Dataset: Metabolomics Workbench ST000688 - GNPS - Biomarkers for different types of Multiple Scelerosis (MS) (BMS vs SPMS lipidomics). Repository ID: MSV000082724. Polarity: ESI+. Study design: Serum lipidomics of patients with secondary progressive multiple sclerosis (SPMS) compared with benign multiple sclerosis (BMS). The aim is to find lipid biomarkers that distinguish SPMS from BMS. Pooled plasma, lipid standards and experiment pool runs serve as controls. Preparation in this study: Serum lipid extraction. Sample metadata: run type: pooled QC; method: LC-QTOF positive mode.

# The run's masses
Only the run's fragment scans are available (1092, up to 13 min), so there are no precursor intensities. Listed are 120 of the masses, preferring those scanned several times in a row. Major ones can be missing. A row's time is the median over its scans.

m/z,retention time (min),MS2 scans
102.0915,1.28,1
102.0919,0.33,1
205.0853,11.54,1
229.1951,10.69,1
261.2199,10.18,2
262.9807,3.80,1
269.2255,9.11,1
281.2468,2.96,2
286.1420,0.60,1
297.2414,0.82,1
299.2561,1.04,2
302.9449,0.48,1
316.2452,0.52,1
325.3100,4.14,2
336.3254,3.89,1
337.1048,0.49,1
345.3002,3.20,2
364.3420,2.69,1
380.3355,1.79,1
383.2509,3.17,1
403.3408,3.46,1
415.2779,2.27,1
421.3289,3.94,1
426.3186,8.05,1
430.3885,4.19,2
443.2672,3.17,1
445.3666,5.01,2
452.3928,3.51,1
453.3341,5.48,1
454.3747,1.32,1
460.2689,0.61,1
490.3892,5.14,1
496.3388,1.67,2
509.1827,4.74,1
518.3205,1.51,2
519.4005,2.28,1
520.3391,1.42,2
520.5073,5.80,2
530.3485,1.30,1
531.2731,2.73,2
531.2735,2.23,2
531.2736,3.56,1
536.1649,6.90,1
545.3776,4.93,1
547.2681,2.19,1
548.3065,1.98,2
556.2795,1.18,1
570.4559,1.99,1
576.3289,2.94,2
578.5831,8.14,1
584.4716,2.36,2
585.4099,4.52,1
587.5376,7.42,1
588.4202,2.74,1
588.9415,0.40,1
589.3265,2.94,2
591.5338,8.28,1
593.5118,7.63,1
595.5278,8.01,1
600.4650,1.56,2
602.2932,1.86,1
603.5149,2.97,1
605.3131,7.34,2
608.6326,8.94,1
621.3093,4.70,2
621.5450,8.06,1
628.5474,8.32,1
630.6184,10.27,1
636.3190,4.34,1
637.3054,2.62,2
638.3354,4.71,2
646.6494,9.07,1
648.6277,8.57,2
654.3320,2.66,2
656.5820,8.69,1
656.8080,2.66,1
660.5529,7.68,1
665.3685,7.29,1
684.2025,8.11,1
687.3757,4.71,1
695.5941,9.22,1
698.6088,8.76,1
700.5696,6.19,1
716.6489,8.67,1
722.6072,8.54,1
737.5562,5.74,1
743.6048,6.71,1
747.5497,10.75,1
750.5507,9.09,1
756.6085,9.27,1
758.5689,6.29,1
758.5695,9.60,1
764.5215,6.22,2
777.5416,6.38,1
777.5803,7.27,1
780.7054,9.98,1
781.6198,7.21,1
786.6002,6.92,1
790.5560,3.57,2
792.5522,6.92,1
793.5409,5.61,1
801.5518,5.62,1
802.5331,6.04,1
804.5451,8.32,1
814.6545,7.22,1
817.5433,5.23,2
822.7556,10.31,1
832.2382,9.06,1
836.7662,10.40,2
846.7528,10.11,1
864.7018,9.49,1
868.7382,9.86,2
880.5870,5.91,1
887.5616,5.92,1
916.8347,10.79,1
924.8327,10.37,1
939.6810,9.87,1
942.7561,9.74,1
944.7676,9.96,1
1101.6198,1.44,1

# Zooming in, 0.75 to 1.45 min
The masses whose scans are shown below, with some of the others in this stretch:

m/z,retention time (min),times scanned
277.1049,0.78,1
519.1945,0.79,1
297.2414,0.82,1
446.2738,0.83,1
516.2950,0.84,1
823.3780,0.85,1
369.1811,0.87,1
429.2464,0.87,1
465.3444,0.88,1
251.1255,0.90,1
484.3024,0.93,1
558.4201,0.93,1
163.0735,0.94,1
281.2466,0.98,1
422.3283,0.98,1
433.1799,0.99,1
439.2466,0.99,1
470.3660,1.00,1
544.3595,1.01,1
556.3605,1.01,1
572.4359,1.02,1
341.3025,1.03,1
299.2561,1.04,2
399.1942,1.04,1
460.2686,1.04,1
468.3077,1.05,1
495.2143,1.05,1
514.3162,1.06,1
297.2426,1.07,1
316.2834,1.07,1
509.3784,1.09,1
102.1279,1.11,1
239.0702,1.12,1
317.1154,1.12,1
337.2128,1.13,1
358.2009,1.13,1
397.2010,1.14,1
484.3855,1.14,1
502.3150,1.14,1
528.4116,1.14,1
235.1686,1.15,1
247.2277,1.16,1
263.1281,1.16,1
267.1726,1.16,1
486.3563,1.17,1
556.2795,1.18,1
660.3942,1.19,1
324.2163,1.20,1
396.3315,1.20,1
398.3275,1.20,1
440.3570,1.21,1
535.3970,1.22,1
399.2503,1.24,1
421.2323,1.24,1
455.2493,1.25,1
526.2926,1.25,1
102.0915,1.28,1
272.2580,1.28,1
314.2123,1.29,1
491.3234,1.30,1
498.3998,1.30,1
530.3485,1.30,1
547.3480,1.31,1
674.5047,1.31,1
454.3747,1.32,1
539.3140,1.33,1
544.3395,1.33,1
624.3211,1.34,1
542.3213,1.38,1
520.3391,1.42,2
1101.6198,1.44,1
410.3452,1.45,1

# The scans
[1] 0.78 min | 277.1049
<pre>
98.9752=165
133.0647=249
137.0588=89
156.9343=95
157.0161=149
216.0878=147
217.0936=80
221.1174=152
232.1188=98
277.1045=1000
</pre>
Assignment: No confident formula. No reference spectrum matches.

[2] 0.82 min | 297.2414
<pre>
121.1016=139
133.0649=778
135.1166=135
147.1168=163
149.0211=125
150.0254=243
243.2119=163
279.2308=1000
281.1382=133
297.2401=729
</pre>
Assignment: Ion formula C18H33O3+; adduct and structure open.
Peaks: 121.1016 C9H13+; 133.0649 C9H9O+; 135.1166 C10H15+; 147.1168 C11H15+; 243.2119 C18H27+ (3 H2O lost); 279.2308 C18H31O2+ (H2O lost); 297.2401 C18H33O3+ precursor

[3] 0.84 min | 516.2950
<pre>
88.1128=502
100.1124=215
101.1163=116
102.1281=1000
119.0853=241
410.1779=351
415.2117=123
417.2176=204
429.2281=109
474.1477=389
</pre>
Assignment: Low-mass fragments fit 119.0853 C9H11+, 102.1281 C6H16N+, 100.1124 C6H14N+, 88.1128 C5H14N+. No confident formula. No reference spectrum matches.

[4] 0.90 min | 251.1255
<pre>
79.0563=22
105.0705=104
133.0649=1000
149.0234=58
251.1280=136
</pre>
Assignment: C14H19O4+; most likely C14H18O4 as [M+H]+. No structure assigned. Class: Benzene and substituted derivatives.
Peaks: 105.0705 C8H9+; 133.0649 C9H9O+; 149.0234 C8H5O3+; 251.1280 C14H19O4+ precursor

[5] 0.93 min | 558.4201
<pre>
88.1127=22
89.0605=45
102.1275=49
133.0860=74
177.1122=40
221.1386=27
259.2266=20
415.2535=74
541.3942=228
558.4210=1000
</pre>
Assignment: Best ion formula, uncertain: C27H60NO10+.
Peaks: 89.0605 C4H9O2+; 133.0860 C6H13O3+; 177.1122 C8H17O4+; 221.1386 C10H21O5+; 259.2266 C15H31O3+; 415.2535 C18H39O10+; 541.3942 C27H57O10+ (NH3 lost); 558.4210 C27H60NO10+ precursor

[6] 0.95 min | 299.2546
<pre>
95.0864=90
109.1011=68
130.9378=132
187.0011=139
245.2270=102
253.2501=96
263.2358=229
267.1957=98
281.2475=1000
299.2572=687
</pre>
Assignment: Low-mass fragments fit 95.0864 C7H11+. No confident formula. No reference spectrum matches.

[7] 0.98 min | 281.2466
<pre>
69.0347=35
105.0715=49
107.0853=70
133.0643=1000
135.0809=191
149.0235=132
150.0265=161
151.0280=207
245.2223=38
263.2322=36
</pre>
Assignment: Best ion formula, uncertain: C18H33O2+. This ion alone may not settle the call.

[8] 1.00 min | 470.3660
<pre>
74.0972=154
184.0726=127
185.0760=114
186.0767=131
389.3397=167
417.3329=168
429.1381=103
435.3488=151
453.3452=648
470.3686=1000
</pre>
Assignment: Low-mass fragments fit 74.0972 C4H12N+. No confident formula. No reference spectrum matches.

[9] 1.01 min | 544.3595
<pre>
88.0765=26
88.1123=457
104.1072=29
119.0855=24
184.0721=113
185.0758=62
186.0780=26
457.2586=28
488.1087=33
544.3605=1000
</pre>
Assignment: Low-mass fragments fit 119.0855 C9H11+, 104.1072 C5H14NO+, 88.1123 C5H14N+, 88.0765 C4H10NO+. No confident formula. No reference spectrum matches.

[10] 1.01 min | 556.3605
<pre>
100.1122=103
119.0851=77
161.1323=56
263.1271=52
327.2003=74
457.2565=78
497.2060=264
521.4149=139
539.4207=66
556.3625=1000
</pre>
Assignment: Low-mass fragments fit 161.1323 C12H17+, 119.0851 C9H11+, 100.1122 C6H14N+. No confident formula. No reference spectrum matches.

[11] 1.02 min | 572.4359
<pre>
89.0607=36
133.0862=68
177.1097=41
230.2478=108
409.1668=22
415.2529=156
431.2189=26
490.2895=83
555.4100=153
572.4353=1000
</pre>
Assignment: Ion formula C28H62NO10+; adduct and structure open. Class: Organooxygen compounds.
Peaks: 89.0607 C4H9O2+; 133.0862 C6H13O3+; 230.2478 C14H32NO+; 415.2529 C18H39O10+; 555.4100 C28H59O10+ (NH3 lost); 572.4353 C28H62NO10+ precursor

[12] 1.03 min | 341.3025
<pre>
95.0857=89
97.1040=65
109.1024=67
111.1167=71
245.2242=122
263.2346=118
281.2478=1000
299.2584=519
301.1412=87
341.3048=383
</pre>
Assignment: C21H41O3+; most likely C21H40O3 as [M+H]+. No structure assigned.
Peaks: 95.0857 C7H11+; 111.1167 C8H15+; 281.2478 C18H33O2+ (C3H8O lost); 299.2584 C18H35O3+ (C3H6 lost); 341.3048 C21H41O3+ precursor

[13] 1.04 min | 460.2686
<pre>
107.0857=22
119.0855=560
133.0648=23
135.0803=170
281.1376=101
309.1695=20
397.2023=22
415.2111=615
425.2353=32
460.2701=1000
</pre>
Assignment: Best ion formula, uncertain: C26H38NO6+.
Peaks: 119.0855 C9H11+; 135.0803 C9H11O+; 281.1376 C15H21O5+; 415.2111 C24H31O6+ (C2H7N lost); 460.2701 C26H38NO6+ precursor

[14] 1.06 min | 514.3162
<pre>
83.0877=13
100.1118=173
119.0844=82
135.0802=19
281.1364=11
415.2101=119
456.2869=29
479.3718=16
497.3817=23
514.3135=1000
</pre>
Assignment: Candidate ion formulas, none certain: C30H44NO6+, score 0.50. If C30H44NO6+: assigned ions: 415.2101 C24H31O6+, 281.1364 C15H21O5+, 135.0802 C9H11O+, 119.0844 C9H11+. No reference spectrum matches.

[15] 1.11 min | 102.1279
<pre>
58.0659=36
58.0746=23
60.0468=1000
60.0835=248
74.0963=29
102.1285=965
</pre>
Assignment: Best ion formula, uncertain: C6H16N+.

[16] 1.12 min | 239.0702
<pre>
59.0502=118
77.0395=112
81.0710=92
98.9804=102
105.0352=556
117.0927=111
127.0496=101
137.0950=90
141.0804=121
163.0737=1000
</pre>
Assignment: Best ion formula, uncertain: C15H11O3+. This spectrum alone may not be enough to confirm it. Some main peaks are unassigned, so the spectrum may be mixed.

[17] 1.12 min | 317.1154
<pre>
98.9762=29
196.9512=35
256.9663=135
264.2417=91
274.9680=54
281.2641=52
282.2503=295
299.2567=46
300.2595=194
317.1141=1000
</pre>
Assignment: Best ion formula, uncertain: C16H22KO4+. This spectrum alone may not be enough to confirm it.

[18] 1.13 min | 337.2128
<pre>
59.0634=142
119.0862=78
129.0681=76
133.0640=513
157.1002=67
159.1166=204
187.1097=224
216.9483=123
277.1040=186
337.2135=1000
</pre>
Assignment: Ion formula C18H34KO3+; adduct and structure open. This ion alone may not settle the call.

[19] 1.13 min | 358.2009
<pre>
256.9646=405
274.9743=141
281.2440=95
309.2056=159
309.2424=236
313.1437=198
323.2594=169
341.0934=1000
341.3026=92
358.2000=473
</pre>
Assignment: Best ion formula, uncertain: C21H28NO4+. This spectrum alone may not be enough to confirm it. Some main peaks are unassigned, so the spectrum may be mixed.

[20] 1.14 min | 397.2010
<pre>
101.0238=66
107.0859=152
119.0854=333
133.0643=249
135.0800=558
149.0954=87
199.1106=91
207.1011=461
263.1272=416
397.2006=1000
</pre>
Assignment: Best ion formula, uncertain: C24H29O5+.
Possible structures for C24H30O6 [M+H-H2O]+ (probability): Dimethyldibenzylidene sorbitol, Cc1ccc(C2OC3COC(c4ccc(C)c(C)c4)OC3C(C(O)CO)O2)cc1C (0.10); Cc1cc(C)cc(C2OC3COC(c4cc(C)cc(C)c4)OC3C(C(O)CO)O2)c1 (0.03); not listed (0.87)
Peaks: 101.0238 C4H5O3+; 107.0859 C8H11+; 119.0854 C9H11+; 133.0643 C9H9O+; 135.0800 C9H11O+; 149.0954 C10H13O+; 199.1106 C14H15O+; 207.1011 C12H15O3+; 263.1272 C15H19O4+; 397.2006 C24H29O5+ precursor

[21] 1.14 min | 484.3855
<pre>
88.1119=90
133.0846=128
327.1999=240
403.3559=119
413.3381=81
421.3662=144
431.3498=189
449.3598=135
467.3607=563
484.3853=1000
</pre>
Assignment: Tentatively CCCCCCCCCCOCCOCCOCCOCCOCCOCCOCCO or a related isomer (C24H50O8, [M+NH4]+).
Peaks: 327.1999 C14H31O8+; 467.3607 C24H51O8+ (NH3 lost); 484.3853 C24H54NO8+ precursor

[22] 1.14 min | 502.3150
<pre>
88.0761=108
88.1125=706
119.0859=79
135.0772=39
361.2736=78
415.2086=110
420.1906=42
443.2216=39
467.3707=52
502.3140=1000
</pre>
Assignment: Best ion formula, uncertain: C29H44NO6+. This spectrum alone may not be enough to confirm it.
Peaks: 119.0859 C9H11+; 361.2736 C23H37O3+; 415.2086 C24H31O6+ (C5H13N lost); 502.3140 C29H44NO6+ precursor

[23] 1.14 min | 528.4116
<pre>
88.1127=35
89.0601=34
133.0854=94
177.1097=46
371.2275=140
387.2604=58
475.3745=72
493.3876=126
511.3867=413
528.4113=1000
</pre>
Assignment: Tentatively CCCCCCCCCCOCCOCCOCCOCCOCCOCCOCCOCCO or a related isomer (C26H54O9, [M+NH4]+).
Peaks: 89.0601 C4H9O2+; 133.0854 C6H13O3+; 371.2275 C16H35O9+; 511.3867 C26H55O9+ (NH3 lost); 528.4113 C26H58NO9+ precursor

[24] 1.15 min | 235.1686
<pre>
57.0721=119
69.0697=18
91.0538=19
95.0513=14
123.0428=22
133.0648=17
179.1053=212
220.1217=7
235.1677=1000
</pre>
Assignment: Tentatively 3,5-Ditert-butyl-4-hydroxybenzaldehyde, CC(C)(C)c1cc(C=O)cc(C(C)(C)C)c1O or a related isomer (C15H22O2, [M+H]+).
Possible structures for C15H22O2 [M+H]+ (probability): 3,5-Ditert-butyl-4-hydroxybenzaldehyde, CC(C)(C)c1cc(C=O)cc(C(C)(C)C)c1O (0.44); 3,5-Di-tert-butylsalicylaldehyde, CC(C)(C)c1cc(C=O)c(O)c(C(C)(C)C)c1 (0.06); not listed (0.50)
Peaks: 69.0697 C5H9+; 91.0538 C7H7+; 133.0648 C9H9O+; 179.1053 C11H15O2+ (C4H8 lost); 235.1677 C15H23O2+ precursor

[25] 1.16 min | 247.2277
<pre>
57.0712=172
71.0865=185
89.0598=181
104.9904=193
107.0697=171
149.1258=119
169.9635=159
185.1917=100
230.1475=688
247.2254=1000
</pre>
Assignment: Best ion formula, uncertain: C14H31O3+. A better scan would help confirm this.

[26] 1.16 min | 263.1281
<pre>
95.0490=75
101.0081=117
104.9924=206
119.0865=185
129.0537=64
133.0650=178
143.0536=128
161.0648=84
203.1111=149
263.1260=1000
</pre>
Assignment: Low-mass fragments fit 119.0865 C9H11+. No confident formula. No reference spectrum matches.

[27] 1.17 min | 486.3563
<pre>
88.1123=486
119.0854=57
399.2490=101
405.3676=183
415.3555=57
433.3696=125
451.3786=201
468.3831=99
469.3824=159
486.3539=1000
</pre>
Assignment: Ion formula C30H48NO4+; adduct and structure open. This ion alone may not settle the call.

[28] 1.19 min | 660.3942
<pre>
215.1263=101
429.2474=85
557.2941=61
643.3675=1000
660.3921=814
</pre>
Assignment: Tentatively CC1(C)COC(=O)CCCCC(=O)OCC(C)(C)COC(=O)CCCCC(=O)OCC(C)(C)COC(=O)CCCCC(=O)OC1 (C33H54O12, [M+NH4]+).
Possible structures for C33H54O12 [M+NH4]+ (probability): CC1(C)COC(=O)CCCCC(=O)OCC(C)(C)COC(=O)CCCCC(=O)OCC(C)(C)COC(=O)CCCCC(=O)OC1 (0.55); CC1CCOC(=O)CCCCC(=O)OCC(C)(C)COC(=O)CCCCC(=O)OCC(C)(C)COC(=O)CCCCC(=O)OC1 (in silico) (0.03); not listed (0.42)
Peaks: 215.1263 C11H19O4+; 429.2474 C22H37O8+; 557.2941 C28H45O11+; 643.3675 C33H55O12+ (NH3 lost); 660.3921 C33H58NO12+ precursor

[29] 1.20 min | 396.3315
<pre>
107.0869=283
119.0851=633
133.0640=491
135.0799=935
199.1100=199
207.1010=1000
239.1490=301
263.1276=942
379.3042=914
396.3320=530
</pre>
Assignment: C20H46NO6+; most likely C20H42O6 as [M+NH4]+. No structure assigned. Class: Organooxygen compounds.
Possible structures for C20H42O6 [M+NH4]+ (probability): 2-[2-[2-[2-(2-decoxyethoxy)ethoxy]ethoxy]ethoxy]ethanol, CCCCCCCCCCOCCOCCOCCOCCOCCO (0.47); not listed (0.53)
Peaks: 119.0851 C9H11+; 133.0640 C9H9O+; 135.0799 C9H11O+; 239.1490 C10H23O6+; 379.3042 C20H43O6+ (NH3 lost); 396.3320 C20H46NO6+ precursor

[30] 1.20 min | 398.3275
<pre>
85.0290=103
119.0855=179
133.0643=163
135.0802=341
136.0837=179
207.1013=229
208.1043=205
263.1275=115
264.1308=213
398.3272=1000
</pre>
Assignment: Best ion formula, uncertain: C23H44NO4+.
Peaks: 85.0290 C4H5O2+; 119.0855 C9H11+; 133.0643 C9H9O+; 135.0802 C9H11O+; 207.1013 C12H15O3+; 398.3272 C23H44NO4+ precursor

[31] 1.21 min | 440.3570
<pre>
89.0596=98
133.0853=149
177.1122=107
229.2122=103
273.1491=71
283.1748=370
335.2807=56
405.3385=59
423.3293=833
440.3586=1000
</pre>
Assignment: Tentatively CCCCCCCCCCOCCOCCOCCOCCOCCOCCO or a related isomer (C22H46O7, [M+NH4]+).
Peaks: 89.0596 C4H9O2+; 133.0853 C6H13O3+; 177.1122 C8H17O4+; 283.1748 C12H27O7+; 335.2807 C18H39O5+; 423.3293 C22H47O7+ (NH3 lost); 440.3586 C22H50NO7+ precursor

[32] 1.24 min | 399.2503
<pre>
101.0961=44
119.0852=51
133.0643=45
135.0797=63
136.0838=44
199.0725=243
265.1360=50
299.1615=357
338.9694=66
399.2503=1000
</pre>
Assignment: Tentatively Tri(butoxyethyl)phosphate, CCCCOCCOP(=O)(OCCOCCCC)OCCOCCCC (C18H39O7P, [M+H]+).
Possible structures for C18H39O7P [M+H]+ (probability): Tri(butoxyethyl)phosphate, CCCCOCCOP(=O)(OCCOCCCC)OCCOCCCC (0.70); tris[1-(2-methylpropoxy)ethyl] phosphate, CC(C)COC(C)OP(=O)(OC(C)OCC(C)C)OC(C)OCC(C)C (0.05); not listed (0.25)
Peaks: 101.0961 C6H13O+; 119.0852 C9H11+; 133.0643 C9H9O+; 135.0797 C9H11O+; 199.0725 C6H16O5P+; 299.1615 C12H28O6P+; 399.2503 C18H40O7P+ precursor

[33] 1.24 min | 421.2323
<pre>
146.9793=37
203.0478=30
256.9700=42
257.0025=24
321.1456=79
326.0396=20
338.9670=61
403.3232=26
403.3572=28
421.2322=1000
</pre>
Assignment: Elutes with scan 32, and the two masses fit one molecule, C18H39O7P, as [M+H]+ there and [M+Na]+ here. [M+Na]+ of C18H39O7P; probably Tri(butoxyethyl)phosphate, CCCCOCCOP(=O)(OCCOCCCC)OCCOCCCC or a near isomer.

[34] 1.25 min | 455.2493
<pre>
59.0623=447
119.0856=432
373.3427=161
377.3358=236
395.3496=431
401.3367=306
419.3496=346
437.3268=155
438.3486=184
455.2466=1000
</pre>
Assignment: Low-mass fragments fit 119.0856 C9H11+. No confident formula. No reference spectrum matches.

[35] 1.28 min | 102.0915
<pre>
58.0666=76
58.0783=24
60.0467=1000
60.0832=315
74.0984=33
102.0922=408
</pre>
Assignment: Best ion formula, uncertain: C5H12NO+.

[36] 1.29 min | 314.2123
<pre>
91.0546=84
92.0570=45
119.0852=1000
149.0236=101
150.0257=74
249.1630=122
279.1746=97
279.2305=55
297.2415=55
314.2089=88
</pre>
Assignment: Candidate ion formulas, none certain: C20H28NO2+, score 0.59. The first would be C20H27NO2 as [M+H]+. If C20H28NO2+: peaks explained: 279.1746 C20H23O+, 249.1630 C19H21+, 119.0852 C9H11+, 91.0546 C7H7+. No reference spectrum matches.

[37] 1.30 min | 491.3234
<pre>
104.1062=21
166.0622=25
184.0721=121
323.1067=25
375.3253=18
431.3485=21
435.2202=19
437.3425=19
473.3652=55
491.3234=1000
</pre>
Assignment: A weak lead: SM 19:2;O2, C24H47N2O6P, [M+H]+.
Peaks: 104.1062 C5H14NO+; 166.0622 C5H13NO3P+; 184.0721 C5H15NO4P+; 491.3234 C24H48N2O6P+ precursor

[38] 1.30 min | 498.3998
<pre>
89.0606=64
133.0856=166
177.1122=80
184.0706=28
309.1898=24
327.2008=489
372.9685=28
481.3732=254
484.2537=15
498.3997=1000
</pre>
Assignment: C25H56NO8+; most likely C25H52O8 as [M+NH4]+. No structure assigned.
Peaks: 89.0606 C4H9O2+; 133.0856 C6H13O3+; 177.1122 C8H17O4+; 327.2008 C14H31O8+; 481.3732 C25H53O8+ (NH3 lost); 498.3997 C25H56NO8+ precursor

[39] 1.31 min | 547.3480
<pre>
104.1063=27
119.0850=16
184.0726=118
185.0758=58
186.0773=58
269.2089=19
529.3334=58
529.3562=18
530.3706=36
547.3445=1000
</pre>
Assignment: Low-mass fragments fit 119.0850 C9H11+, 104.1063 C5H14NO+. Often a marker: 104.1063 (choline); isomers are possible. No confident formula. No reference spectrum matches.

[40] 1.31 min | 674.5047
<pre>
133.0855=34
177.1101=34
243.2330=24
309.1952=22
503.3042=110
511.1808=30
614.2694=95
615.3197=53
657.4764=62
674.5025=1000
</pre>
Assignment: Best ion formula, uncertain: C33H72NO12+. This spectrum alone may not be enough to confirm it.

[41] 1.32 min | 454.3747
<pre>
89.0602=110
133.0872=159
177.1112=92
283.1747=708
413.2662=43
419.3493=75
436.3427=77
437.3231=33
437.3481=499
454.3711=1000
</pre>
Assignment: Tentatively CCCCCCCCCCCOCCOCCOCCOCCOCCOCCO or a related isomer (C23H48O7, [M+NH4]+). Class: Organooxygen compounds.
Possible structures for C23H48O7 [M+NH4]+ (probability): CCCCCCCCCCCOCCOCCOCCOCCOCCOCCO (0.39); CCCCCCCCCC(C)OCCOCCOCCOCCOCCOCCO (in silico) (0.03); not listed (0.58)
Peaks: 89.0602 C4H9O2+; 177.1112 C8H17O4+; 283.1747 C12H27O7+; 437.3481 C23H49O7+ (NH3 lost); 454.3711 C23H52NO7+ precursor

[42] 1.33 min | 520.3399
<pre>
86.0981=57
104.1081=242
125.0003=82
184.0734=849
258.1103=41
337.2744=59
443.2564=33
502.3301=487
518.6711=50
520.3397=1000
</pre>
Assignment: Lipid: LPC 18:2 (C26H50NO7P, [M+H]+).
Peaks: 125.0003 C2H6O4P+; 184.0734 C5H15NO4P+; 258.1103 C8H21NO6P+; 337.2744 C21H37O3+; 502.3301 C26H49NO6P+ (H2O lost); 520.3397 C26H51NO7P+ precursor

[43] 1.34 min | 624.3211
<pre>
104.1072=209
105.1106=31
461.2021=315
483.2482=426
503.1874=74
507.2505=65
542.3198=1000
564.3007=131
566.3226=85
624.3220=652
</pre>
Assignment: Precursor loses C2H4O2 to 564.3007. Low-mass fragments fit 104.1072 C5H14NO+. Often a marker: 104.1072 (choline); isomers are possible. No confident formula. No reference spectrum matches.

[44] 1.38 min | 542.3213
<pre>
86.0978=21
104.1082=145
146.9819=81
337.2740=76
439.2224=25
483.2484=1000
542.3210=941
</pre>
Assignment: Comes out with scan 42, and the two masses fit one molecule, C26H50NO7P, as [M+H]+ there and [M+Na]+ here. So this ion is probably C26H50NNaO7P+.
Peaks: 146.9819 C2H5NaO4P+; 337.2740 C21H37O3+; 483.2484 C23H41NaO7P+ (C3H9N lost); 542.3210 C26H50NNaO7P+ precursor

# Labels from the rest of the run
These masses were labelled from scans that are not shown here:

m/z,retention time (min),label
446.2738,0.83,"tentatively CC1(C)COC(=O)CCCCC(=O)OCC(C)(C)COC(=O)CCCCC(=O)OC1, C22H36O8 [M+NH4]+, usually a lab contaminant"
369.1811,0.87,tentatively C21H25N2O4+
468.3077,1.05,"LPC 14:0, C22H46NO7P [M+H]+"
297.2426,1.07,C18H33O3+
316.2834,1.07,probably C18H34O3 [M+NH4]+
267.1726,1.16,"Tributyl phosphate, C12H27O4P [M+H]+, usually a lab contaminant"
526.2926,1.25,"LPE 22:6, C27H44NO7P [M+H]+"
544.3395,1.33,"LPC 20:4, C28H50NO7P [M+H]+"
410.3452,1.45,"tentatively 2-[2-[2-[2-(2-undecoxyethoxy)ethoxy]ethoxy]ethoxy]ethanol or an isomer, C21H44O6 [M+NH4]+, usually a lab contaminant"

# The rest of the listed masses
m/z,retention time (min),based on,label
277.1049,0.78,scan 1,no label
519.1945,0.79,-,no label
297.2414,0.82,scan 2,C18H33O3+
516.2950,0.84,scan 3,no label
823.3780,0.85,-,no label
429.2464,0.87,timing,"probably [M+H]+ of the molecule that gives 446.2738 (C22H36O8), usually a lab contaminant"
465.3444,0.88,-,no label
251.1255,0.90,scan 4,probably C14H18O4 [M+H]+
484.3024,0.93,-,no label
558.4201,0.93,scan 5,tentatively C27H60NO10+
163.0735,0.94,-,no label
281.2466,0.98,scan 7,tentatively C18H33O2+
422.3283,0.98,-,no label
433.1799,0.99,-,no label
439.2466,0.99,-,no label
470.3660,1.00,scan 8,no label
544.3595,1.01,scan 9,no label
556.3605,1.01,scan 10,no label
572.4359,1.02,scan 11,"C28H62NO10+, in a PEG-type series, so probably a contaminant"
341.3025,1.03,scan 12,probably C21H40O3 [M+H]+
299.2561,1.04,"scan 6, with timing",probably [M+H]+ of the molecule that gives 316.2834 (C18H34O3)
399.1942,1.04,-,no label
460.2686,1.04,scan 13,tentatively C26H38NO6+
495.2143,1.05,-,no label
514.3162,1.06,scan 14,no label
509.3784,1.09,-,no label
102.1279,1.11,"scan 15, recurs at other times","tentatively C6H16N+ (perhaps background, or a peak's tail)"
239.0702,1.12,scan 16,tentatively C15H11O3+ (the spectrum may be mixed)
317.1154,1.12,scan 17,tentatively C16H22KO4+
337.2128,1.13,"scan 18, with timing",probably [M+K]+ of the molecule that gives 316.2834 (C18H34O3)
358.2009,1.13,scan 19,tentatively C21H28NO4+ (the spectrum may be mixed)
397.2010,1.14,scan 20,tentatively C24H29O5+
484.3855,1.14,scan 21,"tentatively CCCCCCCCCCOCCOCCOCCOCCOCCOCCOCCO or an isomer, C24H50O8 [M+NH4]+, usually a lab contaminant"
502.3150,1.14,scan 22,tentatively C29H44NO6+
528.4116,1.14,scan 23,"tentatively CCCCCCCCCCOCCOCCOCCOCCOCCOCCOCCOCCO or an isomer, C26H54O9 [M+NH4]+, usually a lab contaminant"
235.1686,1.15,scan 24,"tentatively 3,5-Ditert-butyl-4-hydroxybenzaldehyde or an isomer, C15H22O2 [M+H]+, usually a lab contaminant"
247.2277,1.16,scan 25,tentatively C14H31O3+
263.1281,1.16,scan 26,no label
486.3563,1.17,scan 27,probably C30H48NO4+
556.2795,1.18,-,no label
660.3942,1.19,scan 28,"tentatively CC1(C)COC(=O)CCCCC(=O)OCC(C)(C)COC(=O)CCCCC(=O)OCC(C)(C)COC(=O)CCCCC(=O)OC1, C33H54O12 [M+NH4]+, usually a lab contaminant"
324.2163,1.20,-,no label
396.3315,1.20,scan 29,"probably C20H42O6 [M+NH4]+, in a PEG-type series, so probably a contaminant"
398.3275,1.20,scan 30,tentatively C23H44NO4+
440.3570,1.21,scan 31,"tentatively CCCCCCCCCCOCCOCCOCCOCCOCCOCCO or an isomer, C22H46O7 [M+NH4]+, usually a lab contaminant"
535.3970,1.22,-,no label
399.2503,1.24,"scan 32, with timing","probably [M+H]+ of the molecule that gives 421.2323 (likely Tri(butoxyethyl)phosphate or an isomer), usually a lab contaminant"
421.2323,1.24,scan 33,"likely Tri(butoxyethyl)phosphate or an isomer, C18H39O7P [M+Na]+, usually a lab contaminant"
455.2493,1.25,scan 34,no label
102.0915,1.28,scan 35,tentatively C5H12NO+
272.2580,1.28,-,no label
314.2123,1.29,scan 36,no label
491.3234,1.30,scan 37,"tentatively SM 19:2;O2, C24H47N2O6P [M+H]+"
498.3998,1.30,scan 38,probably C25H52O8 [M+NH4]+
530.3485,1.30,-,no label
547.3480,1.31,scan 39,no label
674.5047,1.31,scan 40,tentatively C33H72NO12+
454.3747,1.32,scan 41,"tentatively CCCCCCCCCCCOCCOCCOCCOCCOCCOCCO or an isomer, C23H48O7 [M+NH4]+, usually a lab contaminant"
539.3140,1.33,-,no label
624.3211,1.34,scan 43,no label
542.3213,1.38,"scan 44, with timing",probably [M+Na]+ of the molecule that gives 520.3391 (LPC 18:2)
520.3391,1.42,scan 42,"LPC 18:2, C26H50NO7P [M+H]+"
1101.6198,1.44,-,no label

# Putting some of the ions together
- At 0.83 min, 2 masses probably come from one molecule, tentatively CC1(C)COC(=O)CCCCC(=O)OCC(C)(C)COC(=O)CCCCC(=O)OC1 (C22H36O8), usually a lab contaminant: 446.2738 [M+NH4]+ and 429.2464 [M+H]+.
- At 1.07 min, 3 masses probably come from one molecule, C18H34O3: 316.2834 [M+NH4]+, 299.2561 [M+H]+ and 337.2128 [M+K]+.
- At 1.24 min, 2 masses probably come from one molecule, likely Tri(butoxyethyl)phosphate or an isomer (C18H39O7P), usually a lab contaminant: 421.2323 [M+Na]+ and 399.2503 [M+H]+.
- At 1.42 min, 2 masses probably come from one molecule, LPC 18:2 (C26H50NO7P): 520.3391 [M+H]+ and 542.3213 [M+Na]+.